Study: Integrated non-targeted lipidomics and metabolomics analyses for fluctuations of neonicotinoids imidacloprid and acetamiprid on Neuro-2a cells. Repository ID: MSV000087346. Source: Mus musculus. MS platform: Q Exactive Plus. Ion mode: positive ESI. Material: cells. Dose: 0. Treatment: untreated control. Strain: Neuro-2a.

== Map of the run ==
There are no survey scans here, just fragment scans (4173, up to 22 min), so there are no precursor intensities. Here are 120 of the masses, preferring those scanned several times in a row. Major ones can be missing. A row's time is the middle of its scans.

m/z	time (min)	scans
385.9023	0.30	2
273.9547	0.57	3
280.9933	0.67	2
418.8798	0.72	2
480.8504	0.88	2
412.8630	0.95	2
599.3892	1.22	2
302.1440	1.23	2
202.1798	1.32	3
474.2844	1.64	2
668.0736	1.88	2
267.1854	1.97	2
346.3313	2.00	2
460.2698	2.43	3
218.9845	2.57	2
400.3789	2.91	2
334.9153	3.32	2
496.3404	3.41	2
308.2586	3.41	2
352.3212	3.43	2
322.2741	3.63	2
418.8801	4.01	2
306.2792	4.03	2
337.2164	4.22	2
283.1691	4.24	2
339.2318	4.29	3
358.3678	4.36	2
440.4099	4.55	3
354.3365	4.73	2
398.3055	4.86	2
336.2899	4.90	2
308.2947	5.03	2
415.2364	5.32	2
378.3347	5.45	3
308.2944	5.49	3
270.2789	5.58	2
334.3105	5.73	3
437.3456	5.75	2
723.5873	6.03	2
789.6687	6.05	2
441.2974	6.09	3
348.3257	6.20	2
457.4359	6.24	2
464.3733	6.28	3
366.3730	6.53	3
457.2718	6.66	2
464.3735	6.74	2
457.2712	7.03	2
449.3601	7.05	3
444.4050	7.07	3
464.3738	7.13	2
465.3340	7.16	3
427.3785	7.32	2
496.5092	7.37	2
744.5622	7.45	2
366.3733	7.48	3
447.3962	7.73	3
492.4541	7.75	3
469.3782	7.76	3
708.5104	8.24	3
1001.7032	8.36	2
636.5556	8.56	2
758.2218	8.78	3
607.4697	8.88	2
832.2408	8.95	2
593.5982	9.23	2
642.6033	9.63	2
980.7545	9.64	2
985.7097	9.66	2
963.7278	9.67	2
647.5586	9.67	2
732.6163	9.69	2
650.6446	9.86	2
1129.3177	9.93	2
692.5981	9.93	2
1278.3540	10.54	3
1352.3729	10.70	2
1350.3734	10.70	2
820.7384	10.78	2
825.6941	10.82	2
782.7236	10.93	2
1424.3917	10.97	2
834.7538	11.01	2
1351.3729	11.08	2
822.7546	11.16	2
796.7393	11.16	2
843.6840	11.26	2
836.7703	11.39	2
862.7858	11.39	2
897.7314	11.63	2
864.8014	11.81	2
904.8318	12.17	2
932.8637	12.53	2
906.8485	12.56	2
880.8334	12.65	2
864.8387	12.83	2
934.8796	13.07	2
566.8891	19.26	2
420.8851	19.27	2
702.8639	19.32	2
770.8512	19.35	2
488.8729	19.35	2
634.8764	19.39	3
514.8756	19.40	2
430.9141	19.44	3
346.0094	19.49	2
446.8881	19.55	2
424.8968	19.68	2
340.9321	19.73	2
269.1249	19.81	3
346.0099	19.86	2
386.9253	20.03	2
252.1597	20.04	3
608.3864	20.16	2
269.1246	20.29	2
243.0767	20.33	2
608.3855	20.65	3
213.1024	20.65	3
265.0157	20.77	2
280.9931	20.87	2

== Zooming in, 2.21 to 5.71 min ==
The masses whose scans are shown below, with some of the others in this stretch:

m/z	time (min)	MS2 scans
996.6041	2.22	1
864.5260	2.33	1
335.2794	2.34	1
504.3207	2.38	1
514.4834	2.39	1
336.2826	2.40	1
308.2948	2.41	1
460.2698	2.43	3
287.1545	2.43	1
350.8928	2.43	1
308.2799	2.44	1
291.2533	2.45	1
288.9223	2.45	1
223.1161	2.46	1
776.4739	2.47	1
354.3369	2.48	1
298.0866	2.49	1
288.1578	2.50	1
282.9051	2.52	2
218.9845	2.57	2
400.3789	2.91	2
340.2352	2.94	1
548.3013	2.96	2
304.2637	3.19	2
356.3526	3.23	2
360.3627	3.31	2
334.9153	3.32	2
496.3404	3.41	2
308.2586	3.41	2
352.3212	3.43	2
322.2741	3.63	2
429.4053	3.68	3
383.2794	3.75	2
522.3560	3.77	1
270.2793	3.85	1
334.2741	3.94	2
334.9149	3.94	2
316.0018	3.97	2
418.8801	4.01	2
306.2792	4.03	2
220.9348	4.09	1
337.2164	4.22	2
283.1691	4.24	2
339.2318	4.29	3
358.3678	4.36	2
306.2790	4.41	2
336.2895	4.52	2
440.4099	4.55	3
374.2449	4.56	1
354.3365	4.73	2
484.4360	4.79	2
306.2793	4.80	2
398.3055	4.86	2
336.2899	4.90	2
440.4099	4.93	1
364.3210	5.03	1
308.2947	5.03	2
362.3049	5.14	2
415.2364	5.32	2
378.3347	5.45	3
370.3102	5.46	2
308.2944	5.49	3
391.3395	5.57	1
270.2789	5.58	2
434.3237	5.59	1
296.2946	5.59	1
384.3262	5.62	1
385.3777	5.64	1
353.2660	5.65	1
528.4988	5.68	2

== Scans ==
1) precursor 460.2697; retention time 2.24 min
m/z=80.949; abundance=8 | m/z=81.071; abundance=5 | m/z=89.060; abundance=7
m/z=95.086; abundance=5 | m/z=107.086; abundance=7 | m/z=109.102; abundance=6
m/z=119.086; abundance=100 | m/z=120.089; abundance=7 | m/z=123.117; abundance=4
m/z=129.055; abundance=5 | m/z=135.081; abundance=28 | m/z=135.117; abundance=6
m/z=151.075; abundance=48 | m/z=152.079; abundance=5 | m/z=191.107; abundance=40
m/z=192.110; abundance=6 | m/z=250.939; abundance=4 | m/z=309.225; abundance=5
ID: Tentative formulas, best first: C26H38NO6+, score 0.66. Under C26H38NO6+: assigned ions: 191.107 C12H15O2+, 151.075 C9H11O2+, 135.117 C10H15+, 135.081 C9H11O+, 129.055 C6H9O3+, 119.086 C9H11+, 109.102 C8H13+, 107.086 C8H11+, 95.086 C7H11+, 81.071 C6H9+. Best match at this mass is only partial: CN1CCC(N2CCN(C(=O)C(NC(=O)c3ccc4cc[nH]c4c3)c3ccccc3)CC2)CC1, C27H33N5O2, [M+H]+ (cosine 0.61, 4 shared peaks).

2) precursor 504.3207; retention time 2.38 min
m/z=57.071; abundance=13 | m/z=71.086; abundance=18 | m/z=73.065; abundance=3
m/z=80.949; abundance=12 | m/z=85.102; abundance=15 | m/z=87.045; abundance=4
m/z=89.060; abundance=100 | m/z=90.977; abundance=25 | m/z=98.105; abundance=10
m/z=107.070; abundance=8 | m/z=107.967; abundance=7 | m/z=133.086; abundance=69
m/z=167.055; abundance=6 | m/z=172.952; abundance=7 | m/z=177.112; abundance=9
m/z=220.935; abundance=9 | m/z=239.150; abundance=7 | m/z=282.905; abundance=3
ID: Small ions: 133.086 C6H13O3+, 107.070 C4H11O3+, 89.060 C4H9O2+, 85.102 C6H13+, 71.086 C5H11+. Often a marker: 133.086 (polyethylene glycol unit), 89.060 (polyethylene glycol unit); isomers are possible.

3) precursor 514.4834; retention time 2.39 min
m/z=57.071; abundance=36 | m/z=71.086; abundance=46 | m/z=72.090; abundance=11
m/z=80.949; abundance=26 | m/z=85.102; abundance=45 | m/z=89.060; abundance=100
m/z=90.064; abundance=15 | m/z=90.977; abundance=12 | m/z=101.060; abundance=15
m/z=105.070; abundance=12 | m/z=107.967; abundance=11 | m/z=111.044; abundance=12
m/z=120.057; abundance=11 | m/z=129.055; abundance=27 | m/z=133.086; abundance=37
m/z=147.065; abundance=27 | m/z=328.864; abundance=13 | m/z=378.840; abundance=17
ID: Small ions: 133.086 C6H13O3+, 129.055 C6H9O3+, 111.044 C6H7O2+, 105.070 C8H9+, 101.060 C5H9O2+, 89.060 C4H9O2+, 85.102 C6H13+, 71.086 C5H11+. Often a marker: 133.086 (polyethylene glycol unit), 89.060 (polyethylene glycol unit); isomers are possible.

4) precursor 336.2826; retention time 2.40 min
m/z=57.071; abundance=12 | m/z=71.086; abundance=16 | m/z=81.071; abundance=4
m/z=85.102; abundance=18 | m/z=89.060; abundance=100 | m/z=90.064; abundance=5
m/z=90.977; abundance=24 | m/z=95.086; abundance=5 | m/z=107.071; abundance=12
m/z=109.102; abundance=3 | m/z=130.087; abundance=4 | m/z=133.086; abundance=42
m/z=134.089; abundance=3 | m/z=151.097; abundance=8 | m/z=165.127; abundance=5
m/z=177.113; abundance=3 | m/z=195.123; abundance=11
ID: [M+H]+ of C18H38O5; a weak lead is 2-[2-[2-(2-decoxyethoxy)ethoxy]ethoxy]ethanol, CCCCCCCCCCOCCOCCOCCOCCO or something close to it. Class: Organooxygen compounds. The selected precursor is its M+1 isotope peak.

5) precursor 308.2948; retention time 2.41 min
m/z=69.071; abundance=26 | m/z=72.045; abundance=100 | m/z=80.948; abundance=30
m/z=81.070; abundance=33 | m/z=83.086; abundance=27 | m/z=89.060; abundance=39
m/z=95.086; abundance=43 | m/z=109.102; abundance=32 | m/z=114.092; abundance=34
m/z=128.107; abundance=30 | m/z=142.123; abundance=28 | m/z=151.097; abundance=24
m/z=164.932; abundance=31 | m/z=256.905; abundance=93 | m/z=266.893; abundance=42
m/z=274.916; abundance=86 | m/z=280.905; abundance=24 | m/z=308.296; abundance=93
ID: Best ion formula, uncertain: C20H38NO+.
Annotated peaks:
- 308.296 C20H38NO+ precursor
- 142.123 C8H16NO+ loss of C12H22
- 128.107 C7H14NO+ loss of C13H24
- 114.092 C6H12NO+ loss of C14H26
- 109.102 C8H13+ loss of C12H25NO
- 95.086 C7H11+
- 83.086 C6H11+
- 81.070 C6H9+
- 72.045 C3H6NO+
- 69.071 C5H9+

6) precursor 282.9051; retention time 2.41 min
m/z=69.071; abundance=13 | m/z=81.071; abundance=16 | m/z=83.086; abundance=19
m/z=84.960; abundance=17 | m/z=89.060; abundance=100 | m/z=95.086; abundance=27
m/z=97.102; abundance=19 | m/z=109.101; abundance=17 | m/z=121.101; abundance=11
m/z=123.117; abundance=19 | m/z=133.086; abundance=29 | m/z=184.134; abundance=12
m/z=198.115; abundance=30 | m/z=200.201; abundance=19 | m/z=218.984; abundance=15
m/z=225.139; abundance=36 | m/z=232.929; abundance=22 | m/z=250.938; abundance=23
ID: Small ions: 81.071 C6H9+, 69.071 C5H9+.

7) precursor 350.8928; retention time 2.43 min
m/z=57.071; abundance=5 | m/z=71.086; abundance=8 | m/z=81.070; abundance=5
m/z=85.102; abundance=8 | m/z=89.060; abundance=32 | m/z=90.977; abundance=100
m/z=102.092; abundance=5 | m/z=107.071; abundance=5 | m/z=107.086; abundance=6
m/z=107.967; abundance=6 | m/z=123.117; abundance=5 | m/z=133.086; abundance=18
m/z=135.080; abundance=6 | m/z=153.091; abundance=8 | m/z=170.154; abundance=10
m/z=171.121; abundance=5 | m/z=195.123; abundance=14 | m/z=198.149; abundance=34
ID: Small ions: 133.086 C6H13O3+, 107.086 C8H11+, 107.071 C4H11O3+, 89.060 C4H9O2+, 85.102 C6H13+, 71.086 C5H11+. Often a marker: 133.086 (polyethylene glycol unit), 89.060 (polyethylene glycol unit); isomers are possible.

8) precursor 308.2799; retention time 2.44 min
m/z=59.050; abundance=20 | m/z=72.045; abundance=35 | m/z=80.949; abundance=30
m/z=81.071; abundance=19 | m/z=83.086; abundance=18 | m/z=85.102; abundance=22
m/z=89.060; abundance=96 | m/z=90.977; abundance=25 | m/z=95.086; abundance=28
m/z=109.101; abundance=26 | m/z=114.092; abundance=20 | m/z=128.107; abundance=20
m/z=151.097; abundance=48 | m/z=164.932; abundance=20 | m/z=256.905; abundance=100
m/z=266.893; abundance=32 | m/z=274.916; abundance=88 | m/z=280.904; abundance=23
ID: Best ion formula, uncertain: C16H38NO4+. This ion alone may not settle the call.
Annotated peaks:
- 151.097 C6H15O4+ loss of C10H23N
- 109.101 C8H13+
- 95.086 C7H11+
- 85.102 C6H13+
- 83.086 C6H11+
- 81.071 C6H9+
- 59.050 C3H7O+

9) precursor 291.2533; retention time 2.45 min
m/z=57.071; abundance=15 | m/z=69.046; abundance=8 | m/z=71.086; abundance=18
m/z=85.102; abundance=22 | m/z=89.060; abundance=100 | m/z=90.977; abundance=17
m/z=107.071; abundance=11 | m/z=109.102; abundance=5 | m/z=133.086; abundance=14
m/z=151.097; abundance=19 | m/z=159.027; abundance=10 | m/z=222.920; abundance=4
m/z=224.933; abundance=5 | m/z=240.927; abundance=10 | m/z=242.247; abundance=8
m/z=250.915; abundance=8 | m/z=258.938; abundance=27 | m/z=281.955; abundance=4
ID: [M+H]+ of C16H34O4; a weak lead is 2-[2-(2-decoxyethoxy)ethoxy]ethanol, CCCCCCCCCCOCCOCCOCCO or something close to it. Class: Organooxygen compounds.
Annotated peaks:
- 151.097 C6H15O4+ loss of C10H20
- 109.102 C8H13+
- 107.071 C4H11O3+ loss of C12H24O
- 85.102 C6H13+
- 71.086 C5H11+
- 57.071 C4H9+

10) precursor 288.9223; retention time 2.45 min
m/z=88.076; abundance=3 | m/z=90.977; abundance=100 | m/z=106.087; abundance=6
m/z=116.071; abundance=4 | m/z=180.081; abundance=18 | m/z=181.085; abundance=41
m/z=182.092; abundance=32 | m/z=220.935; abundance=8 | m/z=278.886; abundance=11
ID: Reads as inorganic or metal-containing ion. A better scan would help confirm this.

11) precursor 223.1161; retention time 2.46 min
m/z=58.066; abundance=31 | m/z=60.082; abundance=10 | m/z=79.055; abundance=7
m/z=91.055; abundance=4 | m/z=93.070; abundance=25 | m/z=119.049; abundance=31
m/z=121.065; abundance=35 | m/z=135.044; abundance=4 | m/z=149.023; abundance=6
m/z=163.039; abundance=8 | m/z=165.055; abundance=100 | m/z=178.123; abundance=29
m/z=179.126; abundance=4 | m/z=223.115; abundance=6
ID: Best ion formula, uncertain: C12H16NO3+. The selected precursor is its M+1 isotope peak.

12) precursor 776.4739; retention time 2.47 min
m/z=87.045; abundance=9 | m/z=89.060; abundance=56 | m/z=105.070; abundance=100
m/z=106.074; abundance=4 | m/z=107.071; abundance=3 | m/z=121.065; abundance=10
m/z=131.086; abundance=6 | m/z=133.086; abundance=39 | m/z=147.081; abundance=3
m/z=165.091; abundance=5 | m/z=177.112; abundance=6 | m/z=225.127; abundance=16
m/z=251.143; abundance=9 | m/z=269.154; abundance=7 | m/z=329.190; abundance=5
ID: Small ions: 133.086 C6H13O3+, 131.086 C10H11+, 121.065 C8H9O+, 105.070 C8H9+, 89.060 C4H9O2+, 87.045 C4H7O2+. Often a marker: 133.086 (polyethylene glycol unit), 89.060 (polyethylene glycol unit); isomers are possible.

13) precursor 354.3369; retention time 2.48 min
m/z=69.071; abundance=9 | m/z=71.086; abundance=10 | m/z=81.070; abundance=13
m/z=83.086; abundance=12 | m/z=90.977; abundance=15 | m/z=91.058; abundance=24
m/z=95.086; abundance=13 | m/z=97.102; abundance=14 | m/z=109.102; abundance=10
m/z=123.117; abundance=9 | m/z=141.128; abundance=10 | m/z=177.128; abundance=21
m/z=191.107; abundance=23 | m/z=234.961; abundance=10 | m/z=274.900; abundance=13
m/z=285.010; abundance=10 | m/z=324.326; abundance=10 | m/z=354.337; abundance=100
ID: Best ion formula, uncertain: C22H44NO2+. The call may need more than this one scan.
Annotated peaks:
- 354.337 C22H44NO2+ precursor
- 324.326 C21H42NO+ loss of CH2O
- 177.128 C12H17O+
- 141.128 C9H17O+
- 109.102 C8H13+
- 97.102 C7H13+
- 95.086 C7H11+
- 83.086 C6H11+
- 81.070 C6H9+
- 71.086 C5H11+
- 69.071 C5H9+

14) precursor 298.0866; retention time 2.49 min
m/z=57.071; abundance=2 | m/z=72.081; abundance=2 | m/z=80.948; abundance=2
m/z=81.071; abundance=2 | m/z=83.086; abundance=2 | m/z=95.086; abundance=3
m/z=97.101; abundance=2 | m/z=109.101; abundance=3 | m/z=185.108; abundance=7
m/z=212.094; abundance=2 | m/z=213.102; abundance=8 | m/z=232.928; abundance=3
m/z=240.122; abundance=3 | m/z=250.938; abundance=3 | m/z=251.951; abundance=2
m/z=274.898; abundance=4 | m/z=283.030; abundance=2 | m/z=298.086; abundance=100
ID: Small ions: 109.101 C8H13+, 97.101 C7H13+, 95.086 C7H11+, 83.086 C6H11+, 81.071 C6H9+, 72.081 C4H10N+, 57.071 C4H9+.

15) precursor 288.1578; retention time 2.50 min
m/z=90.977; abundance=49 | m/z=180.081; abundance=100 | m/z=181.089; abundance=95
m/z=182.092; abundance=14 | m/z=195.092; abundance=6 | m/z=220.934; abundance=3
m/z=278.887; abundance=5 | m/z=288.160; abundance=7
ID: Ion C20H19N2+, likely [M+H]+ of C20H18N2; structure open. The selected precursor is its M+1 isotope peak.

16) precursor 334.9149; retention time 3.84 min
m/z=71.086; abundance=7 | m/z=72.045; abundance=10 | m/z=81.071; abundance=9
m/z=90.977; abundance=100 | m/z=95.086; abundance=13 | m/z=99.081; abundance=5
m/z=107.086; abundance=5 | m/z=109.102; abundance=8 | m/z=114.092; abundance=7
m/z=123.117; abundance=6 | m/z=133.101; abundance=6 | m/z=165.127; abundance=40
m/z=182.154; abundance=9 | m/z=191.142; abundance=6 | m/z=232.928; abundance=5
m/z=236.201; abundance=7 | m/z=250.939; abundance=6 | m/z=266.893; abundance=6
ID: Small ions: 133.101 C10H13+, 114.092 C6H12NO+, 109.102 C8H13+, 107.086 C8H11+, 99.081 C6H11O+, 95.086 C7H11+, 81.071 C6H9+, 72.045 C3H6NO+, 71.086 C5H11+.

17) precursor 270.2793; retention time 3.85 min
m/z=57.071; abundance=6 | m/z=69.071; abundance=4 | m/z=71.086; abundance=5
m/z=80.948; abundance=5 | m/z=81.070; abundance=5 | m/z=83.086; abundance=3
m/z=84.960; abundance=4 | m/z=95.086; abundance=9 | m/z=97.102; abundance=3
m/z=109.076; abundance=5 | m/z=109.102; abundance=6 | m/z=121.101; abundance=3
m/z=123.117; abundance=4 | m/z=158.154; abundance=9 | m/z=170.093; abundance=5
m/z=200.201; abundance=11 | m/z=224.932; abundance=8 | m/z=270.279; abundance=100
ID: Best ion formula, uncertain: C17H36NO+. A better scan would help confirm this.
Annotated peaks:
- 270.279 C17H36NO+ precursor
- 200.201 C12H26NO+ loss of C5H10
- 158.154 C9H20NO+ loss of C8H16
- 109.102 C8H13+
- 97.102 C7H13+ loss of C10H23NO
- 95.086 C7H11+
- 83.086 C6H11+ loss of C11H25NO
- 81.070 C6H9+
- 71.086 C5H11+ loss of C12H25NO
- 69.071 C5H9+
- 57.071 C4H9+

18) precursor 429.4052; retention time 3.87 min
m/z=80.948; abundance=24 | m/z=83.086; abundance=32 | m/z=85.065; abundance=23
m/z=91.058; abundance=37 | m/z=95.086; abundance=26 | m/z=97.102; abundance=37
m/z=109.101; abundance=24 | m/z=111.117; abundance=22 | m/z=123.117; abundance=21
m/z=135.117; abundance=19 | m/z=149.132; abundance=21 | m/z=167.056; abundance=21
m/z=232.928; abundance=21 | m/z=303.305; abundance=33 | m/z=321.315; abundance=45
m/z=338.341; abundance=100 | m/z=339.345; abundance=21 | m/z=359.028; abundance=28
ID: Best ion formula, uncertain: C25H53N2O3+. A better scan would help confirm this.
Annotated peaks:
- 303.305 C22H39+
- 149.132 C11H17+
- 135.117 C10H15+
- 111.117 C8H15+
- 109.101 C8H13+
- 97.102 C7H13+
- 95.086 C7H11+
- 85.065 C5H9O+
- 83.086 C6H11+

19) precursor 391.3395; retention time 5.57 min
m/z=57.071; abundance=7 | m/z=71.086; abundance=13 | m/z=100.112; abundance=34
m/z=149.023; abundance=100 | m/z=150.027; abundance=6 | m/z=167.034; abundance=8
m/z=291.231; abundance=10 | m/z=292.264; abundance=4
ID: Best ion formula, uncertain: C25H44NO2+. The selected precursor is its M+1 isotope peak.

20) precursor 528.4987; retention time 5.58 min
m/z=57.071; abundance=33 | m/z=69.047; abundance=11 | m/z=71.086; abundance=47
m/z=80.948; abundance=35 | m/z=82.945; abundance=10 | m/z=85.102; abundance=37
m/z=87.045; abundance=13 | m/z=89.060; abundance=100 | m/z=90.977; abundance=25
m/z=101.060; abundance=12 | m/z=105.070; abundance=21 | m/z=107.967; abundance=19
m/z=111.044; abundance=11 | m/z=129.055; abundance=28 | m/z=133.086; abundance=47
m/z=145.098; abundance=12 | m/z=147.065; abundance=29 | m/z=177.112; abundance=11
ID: Best ion formula, uncertain: C32H66NO4+. This ion alone may not settle the call.
Annotated peaks:
- 147.065 C6H11O4+
- 129.055 C6H9O3+
- 111.044 C6H7O2+
- 105.070 C8H9+
- 101.060 C5H9O2+
- 87.045 C4H7O2+
- 85.102 C6H13+
- 71.086 C5H11+
- 57.071 C4H9+

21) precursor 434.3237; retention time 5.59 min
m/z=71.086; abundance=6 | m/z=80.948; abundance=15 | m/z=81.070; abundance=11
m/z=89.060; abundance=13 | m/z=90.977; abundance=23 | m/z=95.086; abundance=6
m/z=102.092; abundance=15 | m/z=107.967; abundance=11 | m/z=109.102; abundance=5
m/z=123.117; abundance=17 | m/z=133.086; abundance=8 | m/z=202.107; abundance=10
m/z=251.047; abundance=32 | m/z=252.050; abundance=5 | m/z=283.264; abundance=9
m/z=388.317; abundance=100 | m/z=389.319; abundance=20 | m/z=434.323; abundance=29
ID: Small ions: 109.102 C8H13+, 102.092 C5H12NO+, 95.086 C7H11+, 89.060 C4H9O2+, 81.070 C6H9+, 71.086 C5H11+.

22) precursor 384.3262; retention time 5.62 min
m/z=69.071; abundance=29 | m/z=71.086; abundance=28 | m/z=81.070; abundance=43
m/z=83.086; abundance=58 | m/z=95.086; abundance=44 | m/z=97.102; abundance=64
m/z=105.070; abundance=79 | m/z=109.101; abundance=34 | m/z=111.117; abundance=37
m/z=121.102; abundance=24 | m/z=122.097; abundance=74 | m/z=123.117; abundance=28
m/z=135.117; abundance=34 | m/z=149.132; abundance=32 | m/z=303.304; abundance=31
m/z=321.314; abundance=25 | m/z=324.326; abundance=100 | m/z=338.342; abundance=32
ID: The ion is C26H42NO+. A better scan would help confirm this.
Annotated peaks:
- 303.304 C22H39+ loss of C4H3NO
- 149.132 C11H17+
- 135.117 C10H15+
- 122.097 C8H12N+
- 111.117 C8H15+
- 109.101 C8H13+
- 105.070 C8H9+
- 97.102 C7H13+
- 95.086 C7H11+
- 83.086 C6H11+
- 81.070 C6H9+
- 71.086 C5H11+
- 69.071 C5H9+

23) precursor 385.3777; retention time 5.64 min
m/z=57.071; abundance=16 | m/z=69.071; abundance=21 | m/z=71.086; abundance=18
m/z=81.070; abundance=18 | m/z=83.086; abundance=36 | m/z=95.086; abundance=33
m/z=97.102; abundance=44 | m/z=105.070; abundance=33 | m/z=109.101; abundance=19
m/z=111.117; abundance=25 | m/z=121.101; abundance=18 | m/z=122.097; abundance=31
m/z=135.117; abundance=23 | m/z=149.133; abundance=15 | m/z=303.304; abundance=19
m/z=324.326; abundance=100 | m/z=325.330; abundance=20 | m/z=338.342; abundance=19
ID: Small ions: 149.133 C11H17+, 135.117 C10H15+, 122.097 C8H12N+, 111.117 C8H15+, 109.101 C8H13+, 105.070 C8H9+, 97.102 C7H13+, 95.086 C7H11+, 83.086 C6H11+, 81.070 C6H9+, 71.086 C5H11+, 69.071 C5H9+, 57.071 C4H9+. Tentative formulas, best first: C23H49N2O2+, score 0.29.

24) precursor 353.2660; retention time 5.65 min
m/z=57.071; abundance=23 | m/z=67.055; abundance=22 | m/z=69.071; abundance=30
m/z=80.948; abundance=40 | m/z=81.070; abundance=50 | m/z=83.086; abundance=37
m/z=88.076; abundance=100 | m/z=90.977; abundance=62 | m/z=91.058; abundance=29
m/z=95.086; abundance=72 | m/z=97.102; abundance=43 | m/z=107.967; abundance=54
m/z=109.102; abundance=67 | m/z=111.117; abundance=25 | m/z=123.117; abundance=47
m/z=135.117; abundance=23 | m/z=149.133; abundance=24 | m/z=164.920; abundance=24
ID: Small ions: 149.133 C11H17+, 135.117 C10H15+, 111.117 C8H15+, 109.102 C8H13+, 97.102 C7H13+, 95.086 C7H11+, 88.076 C4H10NO+, 83.086 C6H11+, 81.070 C6H9+, 69.071 C5H9+, 67.055 C5H7+.

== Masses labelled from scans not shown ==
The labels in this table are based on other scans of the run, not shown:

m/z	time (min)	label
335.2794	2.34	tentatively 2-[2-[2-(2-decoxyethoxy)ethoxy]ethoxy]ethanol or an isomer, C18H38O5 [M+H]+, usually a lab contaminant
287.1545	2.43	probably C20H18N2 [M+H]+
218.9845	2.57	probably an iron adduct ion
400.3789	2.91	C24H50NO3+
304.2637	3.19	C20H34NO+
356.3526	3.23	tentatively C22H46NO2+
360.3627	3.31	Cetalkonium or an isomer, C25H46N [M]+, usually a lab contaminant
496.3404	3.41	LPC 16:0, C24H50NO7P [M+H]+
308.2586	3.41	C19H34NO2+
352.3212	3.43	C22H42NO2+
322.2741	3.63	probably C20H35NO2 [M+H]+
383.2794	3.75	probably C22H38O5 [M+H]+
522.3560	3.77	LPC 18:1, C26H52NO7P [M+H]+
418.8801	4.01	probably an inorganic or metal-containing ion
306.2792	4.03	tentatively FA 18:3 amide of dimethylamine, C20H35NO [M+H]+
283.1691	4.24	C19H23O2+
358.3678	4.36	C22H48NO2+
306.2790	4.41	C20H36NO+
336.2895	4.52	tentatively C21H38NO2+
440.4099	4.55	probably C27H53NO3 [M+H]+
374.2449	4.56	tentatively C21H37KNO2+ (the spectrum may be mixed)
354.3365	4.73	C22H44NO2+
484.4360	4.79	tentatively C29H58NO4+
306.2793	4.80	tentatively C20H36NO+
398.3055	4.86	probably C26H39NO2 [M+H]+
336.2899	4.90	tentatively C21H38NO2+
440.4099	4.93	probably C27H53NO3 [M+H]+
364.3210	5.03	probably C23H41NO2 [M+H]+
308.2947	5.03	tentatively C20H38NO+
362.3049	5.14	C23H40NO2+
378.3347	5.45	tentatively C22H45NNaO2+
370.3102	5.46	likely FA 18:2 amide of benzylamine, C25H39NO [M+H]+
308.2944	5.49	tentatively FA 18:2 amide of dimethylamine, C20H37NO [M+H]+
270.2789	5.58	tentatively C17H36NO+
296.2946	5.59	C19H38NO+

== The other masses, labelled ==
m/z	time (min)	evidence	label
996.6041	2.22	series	probably a PEG-type polymer or detergent, one of a series 44.026 Da apart in neutral mass
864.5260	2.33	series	probably a PEG-type polymer or detergent, one of a series 44.026 Da apart in neutral mass
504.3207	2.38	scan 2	no label
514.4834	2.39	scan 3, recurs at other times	no label (perhaps background, or a peak's tail)
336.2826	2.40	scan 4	perhaps an isotope peak of C18H39O5+
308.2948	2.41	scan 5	tentatively C20H38NO+
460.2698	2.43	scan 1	no label
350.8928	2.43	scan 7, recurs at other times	no label (perhaps background, or a peak's tail)
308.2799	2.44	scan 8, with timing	probably [M+NH4]+ of the molecule that gives 291.2533 (tentatively 2-[2-(2-decoxyethoxy)ethoxy]ethanol or an isomer), usually a lab contaminant
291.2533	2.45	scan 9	tentatively 2-[2-(2-decoxyethoxy)ethoxy]ethanol or an isomer, C16H34O4 [M+H]+, usually a lab contaminant
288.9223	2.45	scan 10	probably an inorganic or metal-containing ion
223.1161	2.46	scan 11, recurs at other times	perhaps an isotope peak of C12H16NO3+ (perhaps background, or a peak's tail)
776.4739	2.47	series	probably a PEG-type polymer or detergent, one of a series 44.026 Da apart in neutral mass
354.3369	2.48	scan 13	tentatively C22H44NO2+
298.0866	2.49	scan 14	no label
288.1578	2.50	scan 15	perhaps an isotope peak of C20H19N2+
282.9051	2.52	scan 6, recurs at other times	no label (perhaps background, or a peak's tail)
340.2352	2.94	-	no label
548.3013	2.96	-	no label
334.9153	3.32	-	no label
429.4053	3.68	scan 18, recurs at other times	tentatively C25H53N2O3+ (perhaps background, or a peak's tail)
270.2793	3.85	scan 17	tentatively C17H36NO+
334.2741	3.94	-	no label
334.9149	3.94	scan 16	no label
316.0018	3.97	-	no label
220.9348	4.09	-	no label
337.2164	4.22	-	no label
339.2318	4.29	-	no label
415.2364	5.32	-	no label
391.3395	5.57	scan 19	perhaps an isotope peak of C25H44NO2+
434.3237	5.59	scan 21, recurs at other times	no label (perhaps background, or a peak's tail)
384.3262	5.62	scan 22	probably C26H42NO+
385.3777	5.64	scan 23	no label
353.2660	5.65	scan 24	no label
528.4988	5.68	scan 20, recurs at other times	tentatively C32H66NO4+ (perhaps background, or a peak's tail)

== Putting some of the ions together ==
- At 2.45 min, 2 masses probably come from one molecule, tentatively 2-[2-(2-decoxyethoxy)ethoxy]ethanol or an isomer (C16H34O4), usually a lab contaminant: 291.2533 [M+H]+ and 308.2799 [M+NH4]+.